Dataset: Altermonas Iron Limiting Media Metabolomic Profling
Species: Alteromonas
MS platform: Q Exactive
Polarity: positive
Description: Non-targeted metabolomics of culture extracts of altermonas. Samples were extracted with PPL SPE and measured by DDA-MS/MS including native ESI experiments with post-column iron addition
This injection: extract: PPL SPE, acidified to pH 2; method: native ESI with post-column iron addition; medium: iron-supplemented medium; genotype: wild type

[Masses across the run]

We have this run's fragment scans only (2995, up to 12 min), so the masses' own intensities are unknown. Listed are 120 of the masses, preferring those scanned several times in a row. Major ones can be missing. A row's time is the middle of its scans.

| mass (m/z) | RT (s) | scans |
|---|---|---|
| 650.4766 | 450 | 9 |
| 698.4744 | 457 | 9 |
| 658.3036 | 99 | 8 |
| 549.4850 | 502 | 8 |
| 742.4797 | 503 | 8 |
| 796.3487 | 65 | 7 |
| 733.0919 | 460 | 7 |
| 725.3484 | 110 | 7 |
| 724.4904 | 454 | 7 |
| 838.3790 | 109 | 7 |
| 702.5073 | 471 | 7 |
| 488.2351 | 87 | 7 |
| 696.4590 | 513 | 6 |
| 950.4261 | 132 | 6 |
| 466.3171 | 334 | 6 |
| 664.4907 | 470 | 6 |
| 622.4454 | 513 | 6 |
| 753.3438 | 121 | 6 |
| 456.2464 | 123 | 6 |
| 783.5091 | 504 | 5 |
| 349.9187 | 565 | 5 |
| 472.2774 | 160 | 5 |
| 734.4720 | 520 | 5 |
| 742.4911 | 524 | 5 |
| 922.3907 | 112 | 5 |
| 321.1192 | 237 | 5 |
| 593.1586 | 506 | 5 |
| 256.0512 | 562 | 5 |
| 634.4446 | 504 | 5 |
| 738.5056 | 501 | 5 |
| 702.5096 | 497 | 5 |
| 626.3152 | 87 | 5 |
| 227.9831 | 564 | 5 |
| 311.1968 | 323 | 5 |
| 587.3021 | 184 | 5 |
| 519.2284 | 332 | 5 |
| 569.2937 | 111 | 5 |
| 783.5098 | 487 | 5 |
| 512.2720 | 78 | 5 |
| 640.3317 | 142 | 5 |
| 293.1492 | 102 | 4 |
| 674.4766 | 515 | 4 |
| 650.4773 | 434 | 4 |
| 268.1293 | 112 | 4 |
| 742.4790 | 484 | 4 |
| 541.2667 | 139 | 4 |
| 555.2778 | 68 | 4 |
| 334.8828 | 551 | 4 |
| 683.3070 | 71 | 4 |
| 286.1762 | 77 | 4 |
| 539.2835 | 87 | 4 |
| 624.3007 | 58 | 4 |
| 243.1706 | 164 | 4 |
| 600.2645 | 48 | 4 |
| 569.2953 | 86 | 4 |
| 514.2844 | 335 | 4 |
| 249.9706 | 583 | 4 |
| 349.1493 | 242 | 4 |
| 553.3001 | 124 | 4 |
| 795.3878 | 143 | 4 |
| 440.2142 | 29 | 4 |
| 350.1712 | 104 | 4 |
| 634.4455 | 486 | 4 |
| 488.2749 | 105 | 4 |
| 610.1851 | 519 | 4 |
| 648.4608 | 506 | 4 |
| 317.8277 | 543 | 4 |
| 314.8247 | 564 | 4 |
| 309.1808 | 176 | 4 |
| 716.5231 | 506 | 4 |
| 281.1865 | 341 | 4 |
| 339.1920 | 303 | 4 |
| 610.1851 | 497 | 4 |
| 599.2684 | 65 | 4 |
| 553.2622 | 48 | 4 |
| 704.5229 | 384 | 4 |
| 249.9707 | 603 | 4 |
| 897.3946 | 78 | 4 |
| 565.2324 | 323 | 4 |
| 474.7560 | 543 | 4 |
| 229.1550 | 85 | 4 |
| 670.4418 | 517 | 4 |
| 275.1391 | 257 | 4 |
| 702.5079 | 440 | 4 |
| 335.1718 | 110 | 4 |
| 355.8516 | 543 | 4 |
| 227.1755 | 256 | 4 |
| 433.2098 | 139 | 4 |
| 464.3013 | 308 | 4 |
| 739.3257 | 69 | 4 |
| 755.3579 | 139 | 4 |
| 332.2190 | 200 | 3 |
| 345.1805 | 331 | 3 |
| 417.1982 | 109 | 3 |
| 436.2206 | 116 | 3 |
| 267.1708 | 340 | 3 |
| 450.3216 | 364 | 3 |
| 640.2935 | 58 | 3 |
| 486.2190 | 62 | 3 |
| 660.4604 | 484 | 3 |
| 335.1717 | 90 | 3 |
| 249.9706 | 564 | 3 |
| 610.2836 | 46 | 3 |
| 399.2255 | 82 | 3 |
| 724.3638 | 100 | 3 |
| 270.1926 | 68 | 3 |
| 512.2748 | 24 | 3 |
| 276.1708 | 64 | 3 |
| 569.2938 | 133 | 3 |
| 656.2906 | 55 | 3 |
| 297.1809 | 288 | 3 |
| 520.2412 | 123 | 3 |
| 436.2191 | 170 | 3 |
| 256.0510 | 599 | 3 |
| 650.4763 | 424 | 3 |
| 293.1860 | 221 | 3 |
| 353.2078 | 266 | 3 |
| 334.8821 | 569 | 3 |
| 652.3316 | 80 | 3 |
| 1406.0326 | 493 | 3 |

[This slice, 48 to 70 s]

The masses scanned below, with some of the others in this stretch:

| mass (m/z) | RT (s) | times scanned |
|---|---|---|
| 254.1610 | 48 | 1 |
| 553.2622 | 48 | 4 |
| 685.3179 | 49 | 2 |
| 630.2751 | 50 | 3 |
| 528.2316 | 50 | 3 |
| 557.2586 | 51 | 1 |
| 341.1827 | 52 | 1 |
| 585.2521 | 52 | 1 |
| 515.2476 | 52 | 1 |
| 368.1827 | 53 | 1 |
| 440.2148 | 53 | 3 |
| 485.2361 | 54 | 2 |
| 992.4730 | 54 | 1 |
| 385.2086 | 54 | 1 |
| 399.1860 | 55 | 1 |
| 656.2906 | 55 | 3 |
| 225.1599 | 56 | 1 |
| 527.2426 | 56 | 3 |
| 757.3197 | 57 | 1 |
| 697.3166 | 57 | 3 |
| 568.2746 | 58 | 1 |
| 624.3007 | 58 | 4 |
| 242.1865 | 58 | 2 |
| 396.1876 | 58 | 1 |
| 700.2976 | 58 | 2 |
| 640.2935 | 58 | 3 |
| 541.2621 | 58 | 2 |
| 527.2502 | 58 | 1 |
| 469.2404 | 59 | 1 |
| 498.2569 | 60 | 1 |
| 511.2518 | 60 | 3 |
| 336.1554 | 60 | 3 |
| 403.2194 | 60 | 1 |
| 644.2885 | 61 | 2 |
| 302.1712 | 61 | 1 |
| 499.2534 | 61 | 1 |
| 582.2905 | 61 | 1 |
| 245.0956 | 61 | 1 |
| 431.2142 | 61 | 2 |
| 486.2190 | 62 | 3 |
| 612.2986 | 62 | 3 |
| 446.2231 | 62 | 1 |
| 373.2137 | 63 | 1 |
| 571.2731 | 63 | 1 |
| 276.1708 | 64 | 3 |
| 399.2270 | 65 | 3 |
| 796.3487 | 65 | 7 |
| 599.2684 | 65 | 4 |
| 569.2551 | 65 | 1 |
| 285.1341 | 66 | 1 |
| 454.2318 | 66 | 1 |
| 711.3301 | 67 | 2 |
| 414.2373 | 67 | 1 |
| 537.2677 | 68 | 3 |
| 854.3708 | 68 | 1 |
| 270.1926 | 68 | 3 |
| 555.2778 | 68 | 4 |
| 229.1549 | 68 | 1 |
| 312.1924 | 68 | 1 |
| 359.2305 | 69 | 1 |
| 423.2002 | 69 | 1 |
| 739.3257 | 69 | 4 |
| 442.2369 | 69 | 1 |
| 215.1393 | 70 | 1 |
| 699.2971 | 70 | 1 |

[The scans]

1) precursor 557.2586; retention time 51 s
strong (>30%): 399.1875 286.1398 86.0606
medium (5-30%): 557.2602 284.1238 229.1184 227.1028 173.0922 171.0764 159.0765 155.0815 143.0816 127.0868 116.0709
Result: Candidate ion formulas, none certain: C24H33N10O6+, score 0.09. Small ions: 173.0922 C7H13N2O3+, 171.0764 C7H11N2O3+, 159.0765 C6H11N2O3+, 155.0815 C7H11N2O2+, 143.0816 C6H11N2O2+, 127.0868 C6H11N2O+, 116.0709 C5H10NO2+, 86.0606 C4H8NO+.

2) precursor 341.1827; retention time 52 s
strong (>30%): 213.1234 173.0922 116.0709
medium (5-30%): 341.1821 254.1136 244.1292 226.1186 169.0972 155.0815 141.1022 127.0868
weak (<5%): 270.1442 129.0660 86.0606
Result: The ion is C15H25N4O5+. Class: Polypeptides. Possibly formed in the source.
Assigned peaks:
86.0606 C4H8NO+
116.0709 C5H10NO2+
127.0868 C6H11N2O+
129.0660 C5H9N2O2+
141.1022 C7H13N2O+
155.0815 C7H11N2O2+
169.0972 C8H13N2O2+
173.0922 C7H13N2O3+
213.1234 C10H17N2O3+
226.1186 C10H16N3O3+
244.1292 C10H18N3O4+ (loss of C5H7NO)
254.1136 C11H16N3O4+ (loss of C4H9NO)
270.1442 C12H20N3O4+ (loss of C3H5NO)
341.1821 C15H25N4O5+ precursor

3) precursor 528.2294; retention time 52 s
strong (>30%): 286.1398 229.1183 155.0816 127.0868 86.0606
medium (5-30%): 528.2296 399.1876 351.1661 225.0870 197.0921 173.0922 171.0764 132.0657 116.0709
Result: Ion C22H34N5O10+, likely [M+H]+ of C22H33N5O10; structure open.
Assigned peaks:
86.0606 C4H8NO+
116.0709 C5H10NO2+
127.0868 C6H11N2O+
132.0657 C5H10NO3+
155.0816 C7H11N2O2+
171.0764 C7H11N2O3+
173.0922 C7H13N2O3+
197.0921 C9H13N2O3+
225.0870 C10H13N2O4+
229.1183 C10H17N2O4+
286.1398 C12H20N3O5+
399.1876 C17H27N4O7+
528.2296 C22H34N5O10+ precursor
Structure candidates for C22H33N5O10 [M+H]+, most likely first:
0.11 NC(CCC(=O)O)C(=O)N1CC(O)CC1C(=O)NCC(=O)N1CCCC1C(=O)N1CC(O)CC1C(=O)O (in silico)
0.89 something else

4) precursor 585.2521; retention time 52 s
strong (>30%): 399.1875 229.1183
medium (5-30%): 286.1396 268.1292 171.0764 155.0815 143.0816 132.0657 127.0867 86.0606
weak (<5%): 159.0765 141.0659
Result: Ion C24H37N6O11+, likely [M+H]+ of C24H36N6O11; structure open.
Assigned peaks:
86.0606 C4H8NO+
127.0867 C6H11N2O+
132.0657 C5H10NO3+
143.0816 C6H11N2O2+
155.0815 C7H11N2O2+
171.0764 C7H11N2O3+
229.1183 C10H17N2O4+
268.1292 C12H18N3O4+
286.1396 C12H20N3O5+
Structure candidates for C24H36N6O11 [M+H]+, most likely first:
0.13 NCC(=O)NC(CCC(=O)O)C(=O)N1CC(O)CC1C(=O)NCC(=O)N1CCCC1C(=O)N1CC(O)CC1C(=O)O (in silico)
0.87 something else

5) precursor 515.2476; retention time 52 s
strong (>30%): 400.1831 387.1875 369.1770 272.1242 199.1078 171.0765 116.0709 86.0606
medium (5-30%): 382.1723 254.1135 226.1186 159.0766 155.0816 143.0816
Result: Ion C21H35N6O9+, likely [M+H]+ of C21H34N6O9; structure open.
Assigned peaks:
86.0606 C4H8NO+
116.0709 C5H10NO2+
143.0816 C6H11N2O2+
155.0816 C7H11N2O2+
159.0766 C6H11N2O3+
171.0765 C7H11N2O3+
199.1078 C9H15N2O3+
226.1186 C10H16N3O3+
254.1135 C11H16N3O4+
272.1242 C11H18N3O5+
369.1770 C16H25N4O6+
382.1723 C16H24N5O6+
387.1875 C16H27N4O7+
400.1831 C16H26N5O7+

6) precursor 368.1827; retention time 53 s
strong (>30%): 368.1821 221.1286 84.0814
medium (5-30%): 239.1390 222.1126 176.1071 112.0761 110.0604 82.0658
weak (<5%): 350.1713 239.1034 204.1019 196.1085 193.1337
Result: Best formula C17H25N3O6 as [M+H]+; not identified further.
Assigned peaks:
82.0658 C5H8N+
84.0814 C5H10N+
110.0604 C6H8NO+
112.0761 C6H10NO+
176.1071 C11H14NO+
193.1337 C11H17N2O+
196.1085 C9H14N3O2+
204.1019 C12H14NO2+
221.1286 C12H17N2O2+
222.1126 C12H16NO3+
239.1034 C11H15N2O4+
239.1390 C12H19N2O3+
350.1713 C17H24N3O5+ (loss of H2O)
368.1821 C17H26N3O6+ precursor

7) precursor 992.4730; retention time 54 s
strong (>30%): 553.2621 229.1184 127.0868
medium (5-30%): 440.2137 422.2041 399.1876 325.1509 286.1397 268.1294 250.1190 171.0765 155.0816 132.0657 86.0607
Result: Small ions: 171.0765 C7H11N2O3+, 155.0816 C7H11N2O2+, 132.0657 C5H10NO3+, 127.0868 C6H11N2O+, 86.0607 C4H8NO+.

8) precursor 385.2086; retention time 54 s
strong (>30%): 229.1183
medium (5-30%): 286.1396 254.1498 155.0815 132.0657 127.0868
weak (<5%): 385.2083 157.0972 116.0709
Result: Ion C17H29N4O6+, likely [M+H]+ of C17H28N4O6; structure open.
Assigned peaks:
127.0868 C6H11N2O+
132.0657 C5H10NO3+
155.0815 C7H11N2O2+
229.1183 C10H17N2O4+
254.1498 C12H20N3O3+
286.1396 C12H20N3O5+ (loss of C5H9NO)
385.2083 C17H29N4O6+ precursor
Structure candidates for C17H28N4O6 [M+H]+, most likely first:
0.20 CC(C)C(N)C(=O)NCC(=O)N1CCCC1C(=O)N1CC(O)CC1C(=O)O (in silico)
0.80 something else

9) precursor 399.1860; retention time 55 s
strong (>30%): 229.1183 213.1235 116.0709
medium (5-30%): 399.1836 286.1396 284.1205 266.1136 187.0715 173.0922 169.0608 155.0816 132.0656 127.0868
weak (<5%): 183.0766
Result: Small ions: 173.0922 C7H13N2O3+, 169.0608 C7H9N2O3+, 155.0816 C7H11N2O2+, 132.0656 C5H10NO3+, 127.0868 C6H11N2O+, 116.0709 C5H10NO2+.

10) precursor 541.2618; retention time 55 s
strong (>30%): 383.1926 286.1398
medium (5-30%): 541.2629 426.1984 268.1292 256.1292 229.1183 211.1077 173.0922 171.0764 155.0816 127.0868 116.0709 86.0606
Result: Ion C23H37N6O9+, likely [M+H]+ of C23H36N6O9; structure open. Class: Polypeptides.
Assigned peaks:
86.0606 C4H8NO+
116.0709 C5H10NO2+
127.0868 C6H11N2O+
155.0816 C7H11N2O2+
171.0764 C7H11N2O3+
173.0922 C7H13N2O3+
211.1077 C10H15N2O3+
229.1183 C10H17N2O4+
256.1292 C11H18N3O4+
268.1292 C12H18N3O4+
286.1398 C12H20N3O5+
383.1926 C17H27N4O6+
426.1984 C18H28N5O7+
541.2629 C23H37N6O9+ precursor

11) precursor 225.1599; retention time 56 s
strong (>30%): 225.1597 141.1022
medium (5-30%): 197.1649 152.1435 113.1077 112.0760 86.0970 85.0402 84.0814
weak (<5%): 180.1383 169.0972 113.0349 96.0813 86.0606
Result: Ion C12H21N2O2+, likely [M+H]+ of C12H20N2O2; structure open.
Assigned peaks:
84.0814 C5H10N+
85.0402 C3H5N2O+
86.0606 C4H8NO+
86.0970 C5H12N+
96.0813 C6H10N+
112.0760 C6H10NO+
113.0349 C4H5N2O2+
113.1077 C6H13N2+
141.1022 C7H13N2O+ (loss of C5H8O)
152.1435 C10H18N+ (loss of C2H3NO2)
169.0972 C8H13N2O2+ (loss of C4H8)
180.1383 C11H18NO+ (loss of CH3NO)
197.1649 C11H21N2O+ (loss of CO)
225.1597 C12H21N2O2+ precursor

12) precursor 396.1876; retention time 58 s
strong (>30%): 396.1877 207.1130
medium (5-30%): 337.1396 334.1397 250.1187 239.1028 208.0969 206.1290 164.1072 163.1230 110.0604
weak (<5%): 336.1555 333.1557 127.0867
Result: Best ion formula, uncertain: C17H26N5O6+.
Assigned peaks:
110.0604 C6H8NO+
127.0867 C6H11N2O+
163.1230 C10H15N2+
164.1072 C10H14NO+
206.1290 C11H16N3O+
207.1130 C11H15N2O2+
208.0969 C11H14NO3+
239.1028 C11H15N2O4+
250.1187 C12H16N3O3+
333.1557 C16H21N4O4+ (loss of CH5NO2)
334.1397 C16H20N3O5+ (loss of CH6N2O)
336.1555 C16H22N3O5+ (loss of CH4N2O)
337.1396 C16H21N2O6+ (loss of CH5N3)
396.1877 C17H26N5O6+ precursor

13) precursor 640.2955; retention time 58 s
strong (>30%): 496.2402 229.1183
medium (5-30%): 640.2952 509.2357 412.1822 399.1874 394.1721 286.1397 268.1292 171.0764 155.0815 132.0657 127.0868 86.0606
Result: Ion C27H42N7O11+, likely [M+H]+ of C27H41N7O11; structure open.
Assigned peaks:
86.0606 C4H8NO+
127.0868 C6H11N2O+
132.0657 C5H10NO3+
155.0815 C7H11N2O2+
171.0764 C7H11N2O3+
229.1183 C10H17N2O4+
268.1292 C12H18N3O4+
286.1397 C12H20N3O5+
496.2402 C22H34N5O8+
509.2357 C22H33N6O8+
640.2952 C27H42N7O11+ precursor

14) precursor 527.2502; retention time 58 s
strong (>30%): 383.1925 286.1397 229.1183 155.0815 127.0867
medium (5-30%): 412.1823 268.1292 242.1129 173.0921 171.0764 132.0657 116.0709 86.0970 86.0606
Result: Candidate ion formulas, none certain: C23H41N2NaO8P+, score 0.33; C27H35N4O7+, score 0.10. Small ions: 173.0921 C7H13N2O3+, 171.0764 C7H11N2O3+, 155.0815 C7H11N2O2+, 132.0657 C5H10NO3+, 127.0867 C6H11N2O+, 116.0709 C5H10NO2+, 86.0970 C5H12N+, 86.0606 C4H8NO+.

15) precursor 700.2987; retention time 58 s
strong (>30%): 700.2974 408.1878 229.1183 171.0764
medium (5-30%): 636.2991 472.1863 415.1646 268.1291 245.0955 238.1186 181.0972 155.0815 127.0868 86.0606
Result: Small ions: 171.0764 C7H11N2O3+, 155.0815 C7H11N2O2+, 127.0868 C6H11N2O+, 86.0606 C4H8NO+.

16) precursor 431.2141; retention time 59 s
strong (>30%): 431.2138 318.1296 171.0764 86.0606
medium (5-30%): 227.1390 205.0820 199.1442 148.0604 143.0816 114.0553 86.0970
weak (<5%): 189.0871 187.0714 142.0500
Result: Ion C18H31N4O8+, likely [M+H]+ of C18H30N4O8; structure open. Class: Carboxylic acids and derivatives.
Assigned peaks:
86.0606 C4H8NO+
86.0970 C5H12N+
114.0553 C5H8NO2+
142.0500 C6H8NO3+
143.0816 C6H11N2O2+
148.0604 C5H10NO4+
171.0764 C7H11N2O3+
187.0714 C7H11N2O4+
189.0871 C7H13N2O4+
199.1442 C10H19N2O2+
205.0820 C7H13N2O5+
227.1390 C11H19N2O3+
318.1296 C12H20N3O7+
431.2138 C18H31N4O8+ precursor
Structure candidates for C18H30N4O8 [M+H]+, most likely first:
0.15 CCC(C)C(N)C(=O)N1CC(O)CC1C(=O)NCC(=O)NC(CCC(=O)O)C(=O)O (in silico)
0.04 CC(C)CC(N)C(=O)N1CC(O)CC1C(=O)NCC(=O)NC(CCC(=O)O)C(=O)O (in silico)
0.81 something else

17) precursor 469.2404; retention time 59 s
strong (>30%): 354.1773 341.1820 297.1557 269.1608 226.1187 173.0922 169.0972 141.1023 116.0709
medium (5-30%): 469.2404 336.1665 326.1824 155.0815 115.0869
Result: Ion C20H33N6O7+, likely [M+H]+ of C20H32N6O7; structure open. Class: Polypeptides.
Assigned peaks:
115.0869 C5H11N2O+
116.0709 C5H10NO2+
141.1023 C7H13N2O+
155.0815 C7H11N2O2+
169.0972 C8H13N2O2+
173.0922 C7H13N2O3+
226.1187 C10H16N3O3+
297.1557 C13H21N4O4+
326.1824 C14H24N5O4+
336.1665 C15H22N5O4+
341.1820 C15H25N4O5+
354.1773 C15H24N5O5+
469.2404 C20H33N6O7+ precursor
Structure candidates for C20H32N6O7 [M+H]+, most likely first:
0.21 CC(N)C(=O)NCC(=O)N1CCCC1C(=O)NC(C)C(=O)NCC(=O)N1CCCC1C(=O)O (in silico)
0.79 something else

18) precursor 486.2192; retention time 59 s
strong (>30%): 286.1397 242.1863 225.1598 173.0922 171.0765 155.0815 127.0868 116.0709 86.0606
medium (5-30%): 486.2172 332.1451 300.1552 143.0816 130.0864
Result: Candidate ion formulas, none certain: C20H32N5O9+, score 0.25. Small ions: 173.0922 C7H13N2O3+, 171.0765 C7H11N2O3+, 155.0815 C7H11N2O2+, 143.0816 C6H11N2O2+, 130.0864 C6H12NO2+, 127.0868 C6H11N2O+, 116.0709 C5H10NO2+, 86.0606 C4H8NO+.

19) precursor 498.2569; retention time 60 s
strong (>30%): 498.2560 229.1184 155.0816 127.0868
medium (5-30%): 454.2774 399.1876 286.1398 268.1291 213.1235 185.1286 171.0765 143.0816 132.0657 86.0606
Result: Ion C22H36N5O8+, likely [M+H]+ of C22H35N5O8; structure open. Class: Carboxylic acids and derivatives.
Assigned peaks:
86.0606 C4H8NO+
127.0868 C6H11N2O+
132.0657 C5H10NO3+
143.0816 C6H11N2O2+
155.0816 C7H11N2O2+
171.0765 C7H11N2O3+
185.1286 C9H17N2O2+
213.1235 C10H17N2O3+
229.1184 C10H17N2O4+
268.1291 C12H18N3O4+
286.1398 C12H20N3O5+
399.1876 C17H27N4O7+ (loss of C5H9NO)
498.2560 C22H36N5O8+ precursor

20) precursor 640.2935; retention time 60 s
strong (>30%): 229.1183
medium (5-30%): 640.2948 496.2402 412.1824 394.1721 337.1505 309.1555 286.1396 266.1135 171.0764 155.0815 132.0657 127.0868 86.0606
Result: Ion C27H42N7O11+, likely [M+H]+ of C27H41N7O11; structure open.
Assigned peaks:
86.0606 C4H8NO+
127.0868 C6H11N2O+
132.0657 C5H10NO3+
155.0815 C7H11N2O2+
171.0764 C7H11N2O3+
229.1183 C10H17N2O4+
266.1135 C12H16N3O4+
286.1396 C12H20N3O5+
496.2402 C22H34N5O8+
640.2948 C27H42N7O11+ precursor

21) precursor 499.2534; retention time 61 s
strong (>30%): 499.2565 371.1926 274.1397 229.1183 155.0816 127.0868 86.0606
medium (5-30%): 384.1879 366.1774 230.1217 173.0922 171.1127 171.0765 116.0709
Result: Small ions: 173.0922 C7H13N2O3+, 171.0765 C7H11N2O3+, 155.0816 C7H11N2O2+, 127.0868 C6H11N2O+, 116.0709 C5H10NO2+, 86.0606 C4H8NO+.

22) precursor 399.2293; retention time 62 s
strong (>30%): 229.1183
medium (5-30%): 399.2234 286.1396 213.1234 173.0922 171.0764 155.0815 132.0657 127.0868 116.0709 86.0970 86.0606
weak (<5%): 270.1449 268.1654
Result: Candidate ion formulas, none certain: C23H31N2O4+, score 0.18. Small ions: 173.0922 C7H13N2O3+, 171.0764 C7H11N2O3+, 155.0815 C7H11N2O2+, 132.0657 C5H10NO3+, 127.0868 C6H11N2O+, 116.0709 C5H10NO2+, 86.0970 C5H12N+, 86.0606 C4H8NO+.

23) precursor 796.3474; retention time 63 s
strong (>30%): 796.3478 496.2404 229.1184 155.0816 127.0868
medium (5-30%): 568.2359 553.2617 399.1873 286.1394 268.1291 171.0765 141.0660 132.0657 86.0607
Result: Small ions: 171.0765 C7H11N2O3+, 155.0816 C7H11N2O2+, 141.0660 C6H9N2O2+, 132.0657 C5H10NO3+, 127.0868 C6H11N2O+, 86.0607 C4H8NO+.

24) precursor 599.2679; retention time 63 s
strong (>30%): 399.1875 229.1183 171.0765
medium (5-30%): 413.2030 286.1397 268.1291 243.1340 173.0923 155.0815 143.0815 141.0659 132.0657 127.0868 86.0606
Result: Ion C25H39N6O11+, likely [M+H]+ of C25H38N6O11; structure open.
Assigned peaks:
86.0606 C4H8NO+
127.0868 C6H11N2O+
132.0657 C5H10NO3+
141.0659 C6H9N2O2+
143.0815 C6H11N2O2+
155.0815 C7H11N2O2+
171.0765 C7H11N2O3+
173.0923 C7H13N2O3+
229.1183 C10H17N2O4+
243.1340 C11H19N2O4+
268.1291 C12H18N3O4+
286.1397 C12H20N3O5+

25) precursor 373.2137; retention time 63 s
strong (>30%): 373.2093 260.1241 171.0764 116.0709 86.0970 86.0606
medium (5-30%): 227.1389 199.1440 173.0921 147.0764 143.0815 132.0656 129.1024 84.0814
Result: Small ions: 173.0921 C7H13N2O3+, 171.0764 C7H11N2O3+, 147.0764 C5H11N2O3+, 143.0815 C6H11N2O2+, 132.0656 C5H10NO3+, 129.1024 C6H13N2O+, 116.0709 C5H10NO2+, 86.0970 C5H12N+, 86.0606 C4H8NO+, 84.0814 C5H10N+.

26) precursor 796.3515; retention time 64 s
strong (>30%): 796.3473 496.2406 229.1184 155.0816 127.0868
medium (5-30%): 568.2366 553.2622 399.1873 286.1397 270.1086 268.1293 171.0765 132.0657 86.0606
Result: Small ions: 171.0765 C7H11N2O3+, 155.0816 C7H11N2O2+, 132.0657 C5H10NO3+, 127.0868 C6H11N2O+, 86.0606 C4H8NO+.

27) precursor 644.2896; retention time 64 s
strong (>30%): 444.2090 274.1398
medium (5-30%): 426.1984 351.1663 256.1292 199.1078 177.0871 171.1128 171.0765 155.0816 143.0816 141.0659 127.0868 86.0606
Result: Best ion formula, uncertain: C26H42N7O12+. This ion alone may not settle the call.
Assigned peaks:
86.0606 C4H8NO+
127.0868 C6H11N2O+
141.0659 C6H9N2O2+
143.0816 C6H11N2O2+
155.0816 C7H11N2O2+
171.0765 C7H11N2O3+
171.1128 C8H15N2O2+
177.0871 C6H13N2O4+
199.1078 C9H15N2O3+
256.1292 C11H18N3O4+
274.1398 C11H20N3O5+

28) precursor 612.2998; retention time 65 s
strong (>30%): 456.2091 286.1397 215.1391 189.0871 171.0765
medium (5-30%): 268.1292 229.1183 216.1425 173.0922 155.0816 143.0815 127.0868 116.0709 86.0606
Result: Best ion formula, uncertain: C26H42N7O10+. This scan alone may not settle the call.
Assigned peaks:
86.0606 C4H8NO+
116.0709 C5H10NO2+
127.0868 C6H11N2O+
143.0815 C6H11N2O2+
155.0816 C7H11N2O2+
171.0765 C7H11N2O3+
173.0922 C7H13N2O3+
189.0871 C7H13N2O4+
215.1391 C10H19N2O3+
229.1183 C10H17N2O4+
268.1292 C12H18N3O4+
286.1397 C12H20N3O5+
456.2091 C19H30N5O8+

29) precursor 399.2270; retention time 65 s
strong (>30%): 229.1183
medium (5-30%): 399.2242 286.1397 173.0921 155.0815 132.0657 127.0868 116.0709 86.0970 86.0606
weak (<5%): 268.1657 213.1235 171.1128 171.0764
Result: Small ions: 173.0921 C7H13N2O3+, 155.0815 C7H11N2O2+, 132.0657 C5H10NO3+, 127.0868 C6H11N2O+, 116.0709 C5H10NO2+, 86.0970 C5H12N+, 86.0606 C4H8NO+.

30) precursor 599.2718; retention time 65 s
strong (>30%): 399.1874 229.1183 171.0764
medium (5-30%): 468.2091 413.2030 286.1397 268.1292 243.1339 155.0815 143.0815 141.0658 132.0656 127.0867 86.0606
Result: Candidate ion formulas, none certain: C30H39N4O9+, score 0.08. Small ions: 171.0764 C7H11N2O3+, 155.0815 C7H11N2O2+, 143.0815 C6H11N2O2+, 141.0658 C6H9N2O2+, 132.0656 C5H10NO3+, 127.0867 C6H11N2O+, 86.0606 C4H8NO+.

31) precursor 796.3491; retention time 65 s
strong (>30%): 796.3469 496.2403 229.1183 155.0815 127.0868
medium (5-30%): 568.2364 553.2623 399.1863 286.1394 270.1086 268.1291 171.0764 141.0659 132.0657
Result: Small ions: 171.0764 C7H11N2O3+, 155.0815 C7H11N2O2+, 141.0659 C6H9N2O2+, 132.0657 C5H10NO3+, 127.0868 C6H11N2O+.

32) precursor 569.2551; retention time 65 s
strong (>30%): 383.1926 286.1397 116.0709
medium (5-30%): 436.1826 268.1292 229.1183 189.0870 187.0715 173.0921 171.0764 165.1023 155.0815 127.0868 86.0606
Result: Small ions: 173.0921 C7H13N2O3+, 171.0764 C7H11N2O3+, 165.1023 C9H13N2O+, 155.0815 C7H11N2O2+, 127.0868 C6H11N2O+, 116.0709 C5H10NO2+, 86.0606 C4H8NO+.

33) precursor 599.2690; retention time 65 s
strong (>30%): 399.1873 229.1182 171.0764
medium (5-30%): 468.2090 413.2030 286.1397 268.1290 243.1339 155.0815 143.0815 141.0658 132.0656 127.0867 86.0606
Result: Ion C25H39N6O11+, likely [M+H]+ of C25H38N6O11; structure open.
Assigned peaks:
86.0606 C4H8NO+
127.0867 C6H11N2O+
132.0656 C5H10NO3+
141.0658 C6H9N2O2+
143.0815 C6H11N2O2+
155.0815 C7H11N2O2+
171.0764 C7H11N2O3+
229.1182 C10H17N2O4+
243.1339 C11H19N2O4+
268.1290 C12H18N3O4+
286.1397 C12H20N3O5+
468.2090 C20H30N5O8+

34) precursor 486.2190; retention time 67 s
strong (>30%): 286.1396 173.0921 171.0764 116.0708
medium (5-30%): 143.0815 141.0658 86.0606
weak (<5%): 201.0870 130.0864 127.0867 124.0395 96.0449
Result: Small ions: 173.0921 C7H13N2O3+, 171.0764 C7H11N2O3+, 143.0815 C6H11N2O2+, 141.0658 C6H9N2O2+, 116.0708 C5H10NO2+, 86.0606 C4H8NO+.

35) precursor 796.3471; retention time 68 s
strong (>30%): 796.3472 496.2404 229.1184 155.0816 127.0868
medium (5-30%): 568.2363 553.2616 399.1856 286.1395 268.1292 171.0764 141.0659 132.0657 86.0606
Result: Small ions: 171.0764 C7H11N2O3+, 155.0816 C7H11N2O2+, 141.0659 C6H9N2O2+, 132.0657 C5H10NO3+, 127.0868 C6H11N2O+, 86.0606 C4H8NO+.

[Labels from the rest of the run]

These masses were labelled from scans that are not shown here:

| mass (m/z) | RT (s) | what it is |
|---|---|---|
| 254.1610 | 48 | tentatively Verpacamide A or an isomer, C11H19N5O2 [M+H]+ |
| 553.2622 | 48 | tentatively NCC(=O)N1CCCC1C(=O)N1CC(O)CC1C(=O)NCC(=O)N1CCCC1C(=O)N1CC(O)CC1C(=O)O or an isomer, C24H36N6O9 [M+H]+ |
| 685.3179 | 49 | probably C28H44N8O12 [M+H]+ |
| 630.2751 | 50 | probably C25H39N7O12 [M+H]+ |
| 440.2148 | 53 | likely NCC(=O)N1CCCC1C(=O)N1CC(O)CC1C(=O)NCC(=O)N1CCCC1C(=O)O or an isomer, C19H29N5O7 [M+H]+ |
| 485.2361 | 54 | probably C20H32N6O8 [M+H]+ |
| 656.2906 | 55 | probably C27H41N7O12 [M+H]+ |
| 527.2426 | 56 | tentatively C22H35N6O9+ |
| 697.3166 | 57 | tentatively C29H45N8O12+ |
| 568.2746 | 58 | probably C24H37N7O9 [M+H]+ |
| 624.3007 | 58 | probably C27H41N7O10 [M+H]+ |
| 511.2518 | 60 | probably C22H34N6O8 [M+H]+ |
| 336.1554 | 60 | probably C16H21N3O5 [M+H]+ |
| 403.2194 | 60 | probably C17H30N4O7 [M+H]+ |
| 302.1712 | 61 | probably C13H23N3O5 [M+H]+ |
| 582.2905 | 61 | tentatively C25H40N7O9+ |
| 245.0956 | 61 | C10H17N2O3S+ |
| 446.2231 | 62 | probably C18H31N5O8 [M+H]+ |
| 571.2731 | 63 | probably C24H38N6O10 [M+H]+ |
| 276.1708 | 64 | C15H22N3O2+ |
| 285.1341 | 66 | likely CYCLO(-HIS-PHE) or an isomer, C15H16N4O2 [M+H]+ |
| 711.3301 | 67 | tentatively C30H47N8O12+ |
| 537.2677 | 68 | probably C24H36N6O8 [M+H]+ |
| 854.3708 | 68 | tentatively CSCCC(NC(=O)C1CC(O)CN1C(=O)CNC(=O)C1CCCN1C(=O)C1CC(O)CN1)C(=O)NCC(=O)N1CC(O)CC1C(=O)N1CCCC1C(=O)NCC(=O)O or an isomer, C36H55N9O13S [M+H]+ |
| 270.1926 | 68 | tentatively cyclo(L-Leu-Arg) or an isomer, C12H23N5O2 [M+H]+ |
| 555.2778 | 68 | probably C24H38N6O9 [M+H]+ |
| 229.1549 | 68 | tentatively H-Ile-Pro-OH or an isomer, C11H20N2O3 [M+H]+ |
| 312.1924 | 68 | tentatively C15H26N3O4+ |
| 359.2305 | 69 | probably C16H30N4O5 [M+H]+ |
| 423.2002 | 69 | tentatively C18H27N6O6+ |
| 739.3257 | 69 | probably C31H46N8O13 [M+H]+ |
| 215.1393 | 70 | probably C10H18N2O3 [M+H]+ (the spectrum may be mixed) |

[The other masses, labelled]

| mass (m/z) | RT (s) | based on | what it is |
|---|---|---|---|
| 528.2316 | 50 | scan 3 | probably C22H33N5O10 [M+H]+ |
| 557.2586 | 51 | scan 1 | unlabelled |
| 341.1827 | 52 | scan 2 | C15H25N4O5+ |
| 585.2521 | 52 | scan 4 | probably C24H36N6O11 [M+H]+ |
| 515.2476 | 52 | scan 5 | probably C21H34N6O9 [M+H]+ |
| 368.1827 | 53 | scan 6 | probably C17H25N3O6 [M+H]+ |
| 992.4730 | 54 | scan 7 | unlabelled |
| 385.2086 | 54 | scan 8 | probably C17H28N4O6 [M+H]+ |
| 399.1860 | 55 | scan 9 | unlabelled |
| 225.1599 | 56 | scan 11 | probably C12H20N2O2 [M+H]+ |
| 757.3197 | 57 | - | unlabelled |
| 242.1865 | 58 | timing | probably [M+NH4]+ of the molecule that gives 225.1599 (C12H20N2O2) |
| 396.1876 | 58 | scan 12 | tentatively C17H26N5O6+ |
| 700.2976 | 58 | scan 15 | unlabelled |
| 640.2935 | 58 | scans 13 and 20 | probably C27H41N7O11 [M+H]+ |
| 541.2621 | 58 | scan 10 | probably C23H36N6O9 [M+H]+ |
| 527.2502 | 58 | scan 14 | unlabelled |
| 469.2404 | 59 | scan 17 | probably C20H32N6O7 [M+H]+ |
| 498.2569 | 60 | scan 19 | probably C22H35N5O8 [M+H]+ |
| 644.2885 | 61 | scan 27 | tentatively C26H42N7O12+ |
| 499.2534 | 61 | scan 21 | unlabelled |
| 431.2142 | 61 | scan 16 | probably C18H30N4O8 [M+H]+ |
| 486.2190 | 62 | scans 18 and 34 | unlabelled |
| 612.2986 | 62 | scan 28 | tentatively C26H42N7O10+ |
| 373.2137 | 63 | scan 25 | unlabelled |
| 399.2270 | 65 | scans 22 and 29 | unlabelled |
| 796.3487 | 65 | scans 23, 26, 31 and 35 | unlabelled |
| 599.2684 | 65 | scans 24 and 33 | probably C25H38N6O11 [M+H]+ |
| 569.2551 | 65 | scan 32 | unlabelled |
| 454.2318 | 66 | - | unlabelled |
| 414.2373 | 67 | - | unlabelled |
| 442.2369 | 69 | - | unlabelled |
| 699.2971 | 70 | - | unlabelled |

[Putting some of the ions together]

- At 56 s, 2 masses probably come from one molecule, C12H20N2O2: 225.1599 [M+H]+ and 242.1865 [M+NH4]+.